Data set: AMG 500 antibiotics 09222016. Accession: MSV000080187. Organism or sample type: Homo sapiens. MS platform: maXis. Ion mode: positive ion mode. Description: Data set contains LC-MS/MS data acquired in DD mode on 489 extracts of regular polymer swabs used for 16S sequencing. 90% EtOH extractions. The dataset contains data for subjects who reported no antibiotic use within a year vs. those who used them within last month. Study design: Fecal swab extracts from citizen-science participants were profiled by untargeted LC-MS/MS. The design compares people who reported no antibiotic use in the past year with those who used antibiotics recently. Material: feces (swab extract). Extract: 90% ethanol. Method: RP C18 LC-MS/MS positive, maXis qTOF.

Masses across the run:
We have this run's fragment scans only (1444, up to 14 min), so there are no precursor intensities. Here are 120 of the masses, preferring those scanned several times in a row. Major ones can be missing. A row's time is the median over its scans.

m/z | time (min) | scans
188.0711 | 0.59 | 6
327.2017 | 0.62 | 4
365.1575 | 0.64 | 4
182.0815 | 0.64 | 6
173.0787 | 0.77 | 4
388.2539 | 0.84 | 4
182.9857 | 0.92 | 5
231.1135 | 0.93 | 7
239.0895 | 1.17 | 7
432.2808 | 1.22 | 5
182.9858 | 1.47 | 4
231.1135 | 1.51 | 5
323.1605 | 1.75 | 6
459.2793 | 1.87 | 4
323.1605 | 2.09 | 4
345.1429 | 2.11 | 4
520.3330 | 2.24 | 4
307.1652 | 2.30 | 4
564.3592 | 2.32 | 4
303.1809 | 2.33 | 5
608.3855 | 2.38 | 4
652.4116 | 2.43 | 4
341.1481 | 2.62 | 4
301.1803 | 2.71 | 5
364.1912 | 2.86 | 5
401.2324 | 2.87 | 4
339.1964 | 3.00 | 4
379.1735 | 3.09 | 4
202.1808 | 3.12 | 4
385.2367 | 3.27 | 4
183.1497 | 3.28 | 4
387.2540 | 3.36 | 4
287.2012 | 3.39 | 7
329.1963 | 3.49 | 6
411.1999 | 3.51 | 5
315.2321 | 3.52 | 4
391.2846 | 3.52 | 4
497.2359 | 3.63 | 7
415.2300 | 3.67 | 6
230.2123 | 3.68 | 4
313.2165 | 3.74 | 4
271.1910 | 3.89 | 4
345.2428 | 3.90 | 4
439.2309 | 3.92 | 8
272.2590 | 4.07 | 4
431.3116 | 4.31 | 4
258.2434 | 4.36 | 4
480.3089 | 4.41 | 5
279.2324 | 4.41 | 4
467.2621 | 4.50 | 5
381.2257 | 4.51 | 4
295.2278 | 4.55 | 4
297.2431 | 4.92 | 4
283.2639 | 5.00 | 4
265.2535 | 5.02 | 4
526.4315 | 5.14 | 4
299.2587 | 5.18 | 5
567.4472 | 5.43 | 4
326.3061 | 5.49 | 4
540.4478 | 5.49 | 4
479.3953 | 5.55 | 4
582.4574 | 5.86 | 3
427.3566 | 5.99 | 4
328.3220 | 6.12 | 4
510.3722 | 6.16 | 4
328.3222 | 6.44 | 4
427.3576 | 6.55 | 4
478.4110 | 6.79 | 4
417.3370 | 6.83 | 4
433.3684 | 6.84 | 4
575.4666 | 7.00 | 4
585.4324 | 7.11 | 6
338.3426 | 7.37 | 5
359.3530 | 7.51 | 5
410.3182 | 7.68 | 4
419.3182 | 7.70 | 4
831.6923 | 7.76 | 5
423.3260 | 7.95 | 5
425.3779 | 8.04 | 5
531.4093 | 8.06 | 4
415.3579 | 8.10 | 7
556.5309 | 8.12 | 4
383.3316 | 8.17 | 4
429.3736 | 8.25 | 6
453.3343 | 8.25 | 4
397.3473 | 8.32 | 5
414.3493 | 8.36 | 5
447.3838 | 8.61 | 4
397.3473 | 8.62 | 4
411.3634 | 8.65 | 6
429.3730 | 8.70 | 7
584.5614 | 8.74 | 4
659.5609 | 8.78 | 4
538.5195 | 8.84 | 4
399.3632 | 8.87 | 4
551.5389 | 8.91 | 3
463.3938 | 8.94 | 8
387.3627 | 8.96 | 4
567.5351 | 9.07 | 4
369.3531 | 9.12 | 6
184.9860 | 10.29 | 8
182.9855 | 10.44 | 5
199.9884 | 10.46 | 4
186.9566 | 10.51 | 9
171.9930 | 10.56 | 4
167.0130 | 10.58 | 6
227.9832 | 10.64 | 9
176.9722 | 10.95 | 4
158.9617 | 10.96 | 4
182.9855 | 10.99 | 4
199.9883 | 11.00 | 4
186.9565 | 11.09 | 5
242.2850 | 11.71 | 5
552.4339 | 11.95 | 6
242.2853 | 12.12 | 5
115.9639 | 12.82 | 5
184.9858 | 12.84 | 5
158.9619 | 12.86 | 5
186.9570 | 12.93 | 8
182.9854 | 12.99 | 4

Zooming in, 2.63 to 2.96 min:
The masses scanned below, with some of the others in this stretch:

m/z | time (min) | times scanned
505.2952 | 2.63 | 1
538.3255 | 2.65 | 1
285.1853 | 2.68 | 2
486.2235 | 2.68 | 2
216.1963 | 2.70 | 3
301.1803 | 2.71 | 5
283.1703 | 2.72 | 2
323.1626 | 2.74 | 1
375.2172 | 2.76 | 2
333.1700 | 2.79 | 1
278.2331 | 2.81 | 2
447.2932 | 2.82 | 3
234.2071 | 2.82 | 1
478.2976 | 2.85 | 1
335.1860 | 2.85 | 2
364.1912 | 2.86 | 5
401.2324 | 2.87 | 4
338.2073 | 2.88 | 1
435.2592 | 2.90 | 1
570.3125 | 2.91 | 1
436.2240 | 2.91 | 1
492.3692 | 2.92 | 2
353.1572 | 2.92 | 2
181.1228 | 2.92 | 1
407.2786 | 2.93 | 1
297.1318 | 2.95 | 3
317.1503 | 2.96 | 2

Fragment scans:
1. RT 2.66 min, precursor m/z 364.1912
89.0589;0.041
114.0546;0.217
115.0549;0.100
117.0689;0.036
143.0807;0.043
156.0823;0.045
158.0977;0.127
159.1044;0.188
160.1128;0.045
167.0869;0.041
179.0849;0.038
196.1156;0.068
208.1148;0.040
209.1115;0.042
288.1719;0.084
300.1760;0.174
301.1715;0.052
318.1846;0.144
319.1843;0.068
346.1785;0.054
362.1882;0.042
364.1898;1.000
Best ion formula, uncertain: C23H26NO3+.
Peaks:
- 346.1785 C23H24NO2+ (loss of H2O)
- 318.1846 C22H24NO+ (loss of CH2O2)
- 300.1760 C22H22N+ (loss of CH2O2 + H2O)
- 179.0849 C14H11+
- 160.1128 C11H14N+
- 159.1044 C11H13N+•
- 117.0689 C9H9+
- 114.0546 C5H8NO2+

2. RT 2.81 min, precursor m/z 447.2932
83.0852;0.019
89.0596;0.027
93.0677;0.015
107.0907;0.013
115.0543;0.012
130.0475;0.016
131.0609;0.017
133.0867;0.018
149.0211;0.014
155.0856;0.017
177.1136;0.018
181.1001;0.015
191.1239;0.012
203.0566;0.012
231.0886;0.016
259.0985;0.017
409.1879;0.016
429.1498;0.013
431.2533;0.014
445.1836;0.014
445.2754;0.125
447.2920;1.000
Best ion formula, uncertain: C21H44NaO8+. Another ion of the same compound would help confirm this.

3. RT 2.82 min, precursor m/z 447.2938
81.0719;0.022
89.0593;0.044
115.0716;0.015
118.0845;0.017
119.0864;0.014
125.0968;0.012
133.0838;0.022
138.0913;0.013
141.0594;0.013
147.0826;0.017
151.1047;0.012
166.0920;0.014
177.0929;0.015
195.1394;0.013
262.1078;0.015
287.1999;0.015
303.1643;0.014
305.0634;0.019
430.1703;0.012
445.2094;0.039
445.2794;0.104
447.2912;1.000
Best ion formula, uncertain: C21H44NaO8+. Another ion of the same compound would help confirm this.

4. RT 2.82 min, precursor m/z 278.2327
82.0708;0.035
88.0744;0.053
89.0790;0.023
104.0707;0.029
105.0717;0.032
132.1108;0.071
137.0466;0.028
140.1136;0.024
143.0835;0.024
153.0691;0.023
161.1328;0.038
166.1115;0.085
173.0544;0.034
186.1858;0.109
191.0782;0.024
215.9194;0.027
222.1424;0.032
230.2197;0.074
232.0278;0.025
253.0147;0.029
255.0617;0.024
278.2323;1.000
The ion is C14H32NO4+. This scan alone may not settle the call.

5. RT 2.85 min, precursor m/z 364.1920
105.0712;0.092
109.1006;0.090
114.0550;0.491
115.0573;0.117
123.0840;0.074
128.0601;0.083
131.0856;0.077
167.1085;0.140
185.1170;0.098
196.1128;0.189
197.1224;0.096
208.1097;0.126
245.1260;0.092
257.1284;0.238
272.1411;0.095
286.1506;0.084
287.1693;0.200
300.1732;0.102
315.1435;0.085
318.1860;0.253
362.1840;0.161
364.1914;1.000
Best ion formula, uncertain: C23H26NO3+.

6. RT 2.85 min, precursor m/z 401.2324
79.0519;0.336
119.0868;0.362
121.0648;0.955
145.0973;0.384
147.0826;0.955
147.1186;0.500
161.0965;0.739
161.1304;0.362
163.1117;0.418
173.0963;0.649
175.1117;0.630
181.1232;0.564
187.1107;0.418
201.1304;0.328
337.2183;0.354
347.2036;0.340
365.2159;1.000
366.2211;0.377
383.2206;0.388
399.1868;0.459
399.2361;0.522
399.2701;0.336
Ion C24H33O5+, likely [M+H]+ of C24H32O5; structure open.

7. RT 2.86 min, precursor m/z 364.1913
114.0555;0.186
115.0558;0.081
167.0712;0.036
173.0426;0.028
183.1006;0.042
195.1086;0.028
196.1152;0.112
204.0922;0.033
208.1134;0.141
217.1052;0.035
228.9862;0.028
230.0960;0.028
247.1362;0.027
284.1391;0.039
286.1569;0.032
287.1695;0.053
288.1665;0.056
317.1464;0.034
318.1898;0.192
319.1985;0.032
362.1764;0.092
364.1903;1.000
Best ion formula, uncertain: C23H26NO3+.

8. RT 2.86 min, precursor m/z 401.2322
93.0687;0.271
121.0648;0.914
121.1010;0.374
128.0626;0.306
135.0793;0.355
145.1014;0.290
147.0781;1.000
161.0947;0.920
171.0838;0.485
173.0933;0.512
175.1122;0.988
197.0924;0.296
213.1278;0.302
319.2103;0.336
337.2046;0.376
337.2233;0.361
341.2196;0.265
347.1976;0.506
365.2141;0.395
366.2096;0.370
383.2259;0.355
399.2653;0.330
Ion C24H33O5+, likely [M+H]+ of C24H32O5; structure open.

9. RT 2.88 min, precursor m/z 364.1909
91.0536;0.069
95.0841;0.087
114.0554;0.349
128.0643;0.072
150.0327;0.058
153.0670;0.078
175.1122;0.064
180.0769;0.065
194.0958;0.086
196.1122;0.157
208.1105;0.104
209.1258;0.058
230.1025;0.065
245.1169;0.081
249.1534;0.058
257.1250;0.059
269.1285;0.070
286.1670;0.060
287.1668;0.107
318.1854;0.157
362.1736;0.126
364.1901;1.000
Best ion formula, uncertain: C23H26NO3+.

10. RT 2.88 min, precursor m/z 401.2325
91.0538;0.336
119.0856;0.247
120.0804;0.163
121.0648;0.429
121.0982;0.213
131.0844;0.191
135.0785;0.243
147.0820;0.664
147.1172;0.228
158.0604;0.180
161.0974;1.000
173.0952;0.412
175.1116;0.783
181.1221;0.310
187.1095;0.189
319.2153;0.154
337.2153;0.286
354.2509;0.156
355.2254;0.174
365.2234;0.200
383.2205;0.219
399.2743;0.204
Losses from the precursor: H2O to 383.2205, CH2O2 to 355.2254, CH2O2 + H2O to 337.2153. Small ions: 147.1172 C11H15+, 120.0804 C8H10N+, 119.0856 C9H11+, 91.0538 C7H7+. No formula scored well. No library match.

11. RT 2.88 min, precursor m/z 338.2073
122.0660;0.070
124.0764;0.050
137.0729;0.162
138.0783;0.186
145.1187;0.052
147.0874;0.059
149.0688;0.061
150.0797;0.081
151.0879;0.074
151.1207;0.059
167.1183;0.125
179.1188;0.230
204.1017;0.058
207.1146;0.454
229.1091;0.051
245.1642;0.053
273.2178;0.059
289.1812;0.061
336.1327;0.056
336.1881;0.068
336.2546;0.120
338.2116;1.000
Small ions: 167.1183 C9H15N2O+, 124.0764 C7H10NO+. No formula scored well. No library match.

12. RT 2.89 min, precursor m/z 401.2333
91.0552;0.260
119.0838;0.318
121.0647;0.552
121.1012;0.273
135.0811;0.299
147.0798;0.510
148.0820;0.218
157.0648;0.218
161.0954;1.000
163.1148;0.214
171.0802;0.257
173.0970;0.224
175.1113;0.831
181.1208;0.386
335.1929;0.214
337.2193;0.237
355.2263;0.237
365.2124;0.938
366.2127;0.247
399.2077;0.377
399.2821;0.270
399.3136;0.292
Losses from the precursor: 2 H2O to 365.2124, CH2O2 to 355.2263. Small ions: 135.0811 C9H11O+, 121.1012 C9H13+. No formula scored well. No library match.

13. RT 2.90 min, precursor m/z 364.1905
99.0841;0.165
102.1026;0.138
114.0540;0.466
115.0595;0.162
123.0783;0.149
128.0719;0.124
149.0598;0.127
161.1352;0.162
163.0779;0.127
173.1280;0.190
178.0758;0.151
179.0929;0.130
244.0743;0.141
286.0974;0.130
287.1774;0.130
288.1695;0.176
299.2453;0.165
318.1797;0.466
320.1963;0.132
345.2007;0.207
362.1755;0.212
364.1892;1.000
Small ions: 114.0540 C5H8NO2+, 102.1026 C4H12N3+. No formula scored well. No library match.

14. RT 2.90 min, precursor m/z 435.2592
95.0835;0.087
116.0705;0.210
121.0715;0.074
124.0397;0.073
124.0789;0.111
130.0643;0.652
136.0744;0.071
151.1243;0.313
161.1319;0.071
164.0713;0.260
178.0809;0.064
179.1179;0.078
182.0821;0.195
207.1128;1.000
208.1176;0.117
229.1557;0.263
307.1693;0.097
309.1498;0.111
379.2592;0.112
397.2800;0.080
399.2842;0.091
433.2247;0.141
Small ions: 161.1319 C12H17+, 130.0643 C9H8N+, 124.0397 C6H6NO2+, 116.0705 C5H10NO2+. No formula scored well. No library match.

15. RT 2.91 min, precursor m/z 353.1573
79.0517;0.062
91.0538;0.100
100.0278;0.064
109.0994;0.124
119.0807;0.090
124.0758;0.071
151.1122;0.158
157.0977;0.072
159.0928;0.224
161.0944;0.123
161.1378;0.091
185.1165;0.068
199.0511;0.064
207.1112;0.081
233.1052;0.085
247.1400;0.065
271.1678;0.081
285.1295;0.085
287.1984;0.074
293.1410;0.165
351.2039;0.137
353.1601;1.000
Small ions: 151.1122 C10H15O+, 124.0758 C7H10NO+, 119.0807 C4H11N2O2+, 91.0538 C7H7+. No formula scored well. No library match.

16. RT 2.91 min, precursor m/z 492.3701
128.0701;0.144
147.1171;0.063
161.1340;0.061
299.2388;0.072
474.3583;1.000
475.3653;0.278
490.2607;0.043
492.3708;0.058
Ion C29H50NO5+, likely [M+H]+ of C29H49NO5; structure open. Likely class: Steroids and steroid derivatives.
Peaks:
- 492.3708 C29H50NO5+ precursor
- 475.3653 C29H49NO4+•
- 474.3583 C29H48NO4+ (loss of H2O)
- 147.1171 C11H15+
- 128.0701 C6H10NO2+

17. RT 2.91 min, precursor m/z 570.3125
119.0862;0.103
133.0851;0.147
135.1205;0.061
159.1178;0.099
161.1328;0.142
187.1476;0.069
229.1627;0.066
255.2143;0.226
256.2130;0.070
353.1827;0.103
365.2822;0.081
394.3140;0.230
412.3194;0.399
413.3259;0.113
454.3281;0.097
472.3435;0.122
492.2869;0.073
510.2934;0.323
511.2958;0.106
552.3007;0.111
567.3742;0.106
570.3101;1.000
Losses from the precursor: H2O to 552.3007. Small ions: 161.1328 C12H17+, 119.0862 C9H11+. No formula scored well. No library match.

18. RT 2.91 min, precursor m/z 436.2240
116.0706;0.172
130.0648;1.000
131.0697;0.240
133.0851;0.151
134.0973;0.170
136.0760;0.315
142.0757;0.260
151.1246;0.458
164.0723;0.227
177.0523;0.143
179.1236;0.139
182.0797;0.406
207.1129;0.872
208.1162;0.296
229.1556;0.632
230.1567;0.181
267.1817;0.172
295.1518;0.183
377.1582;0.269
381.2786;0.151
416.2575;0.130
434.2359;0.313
Best ion formula, uncertain: C25H30N3O4+.

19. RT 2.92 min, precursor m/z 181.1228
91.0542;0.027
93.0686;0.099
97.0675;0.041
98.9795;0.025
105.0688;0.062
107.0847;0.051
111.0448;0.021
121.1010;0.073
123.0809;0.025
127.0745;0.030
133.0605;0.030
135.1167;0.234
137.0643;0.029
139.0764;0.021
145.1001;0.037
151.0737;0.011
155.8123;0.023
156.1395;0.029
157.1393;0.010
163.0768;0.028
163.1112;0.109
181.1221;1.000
Ion C11H17O2+, likely [M+H]+ of C11H16O2; structure open.
Candidates for C11H16O2 [M+H]+, with the chance of each:
- Dihydroactinidiolide, CC1(C)CCCC2(C)OC(=O)C=C12 (0.15)
- 7E,10-undecadien-4-olide, C=CCC=CCCC1CCC(=O)O1 (0.05)
- C=C1C(=O)OCC2CCCCC12C (0.03)
- other (0.77)
Peaks:
- 181.1221 C11H17O2+ precursor
- 163.1112 C11H15O+ (loss of H2O)
- 145.1001 C11H13+ (loss of 2 H2O)
- 135.1167 C10H15+ (loss of CH2O2)
- 127.0745 C7H11O2+ (loss of C4H6)
- 123.0809 C8H11O+ (loss of C3H6O)
- 121.1010 C9H13+ (loss of C2H4O2)
- 111.0448 C6H7O2+ (loss of C5H10)
- 107.0847 C8H11+ (loss of C3H6O2)
- 91.0542 C7H7+ (loss of C4H10O2)

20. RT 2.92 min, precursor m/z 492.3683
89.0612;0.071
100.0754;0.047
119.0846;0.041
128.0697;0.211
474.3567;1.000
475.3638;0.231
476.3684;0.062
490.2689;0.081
Ion C29H50NO5+, likely [M+H]+ of C29H49NO5; structure open.
Peaks:
- 475.3638 C29H49NO4+•
- 474.3567 C29H48NO4+ (loss of H2O)
- 128.0697 C6H10NO2+
- 119.0846 C9H11+
- 100.0754 C5H10NO+

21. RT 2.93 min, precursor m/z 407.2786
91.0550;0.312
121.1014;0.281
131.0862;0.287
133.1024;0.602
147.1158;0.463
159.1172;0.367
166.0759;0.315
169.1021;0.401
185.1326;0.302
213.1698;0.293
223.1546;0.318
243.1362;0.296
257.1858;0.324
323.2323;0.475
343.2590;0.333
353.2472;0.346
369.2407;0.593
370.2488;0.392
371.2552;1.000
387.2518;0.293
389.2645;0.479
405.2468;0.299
The ion is C24H39O5+.

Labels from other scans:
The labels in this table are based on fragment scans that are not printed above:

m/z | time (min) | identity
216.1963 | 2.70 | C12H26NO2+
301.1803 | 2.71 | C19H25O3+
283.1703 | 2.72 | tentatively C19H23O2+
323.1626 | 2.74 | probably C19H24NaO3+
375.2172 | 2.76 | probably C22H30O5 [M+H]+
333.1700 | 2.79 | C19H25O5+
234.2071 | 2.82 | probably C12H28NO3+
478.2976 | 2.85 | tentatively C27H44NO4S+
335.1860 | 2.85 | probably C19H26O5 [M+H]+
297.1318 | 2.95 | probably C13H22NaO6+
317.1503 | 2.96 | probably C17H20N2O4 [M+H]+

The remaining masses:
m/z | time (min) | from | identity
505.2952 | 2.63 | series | probably a PEG-type polymer or detergent, in a series with steps of C2H4O
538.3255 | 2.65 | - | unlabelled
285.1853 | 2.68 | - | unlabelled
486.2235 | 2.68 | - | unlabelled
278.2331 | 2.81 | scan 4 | probably C14H32NO4+
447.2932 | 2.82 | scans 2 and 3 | tentatively C21H44NaO8+
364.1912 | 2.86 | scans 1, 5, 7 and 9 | tentatively C23H26NO3+
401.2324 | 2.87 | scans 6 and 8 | probably C24H32O5 [M+H]+
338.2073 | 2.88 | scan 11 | unlabelled
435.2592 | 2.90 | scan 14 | unlabelled
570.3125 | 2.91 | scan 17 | unlabelled
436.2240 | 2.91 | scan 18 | tentatively C25H30N3O4+
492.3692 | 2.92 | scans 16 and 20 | probably C29H49NO5 [M+H]+
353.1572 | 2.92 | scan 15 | unlabelled
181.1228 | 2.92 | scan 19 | probably C11H16O2 [M+H]+
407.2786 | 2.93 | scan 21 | probably C24H39O5+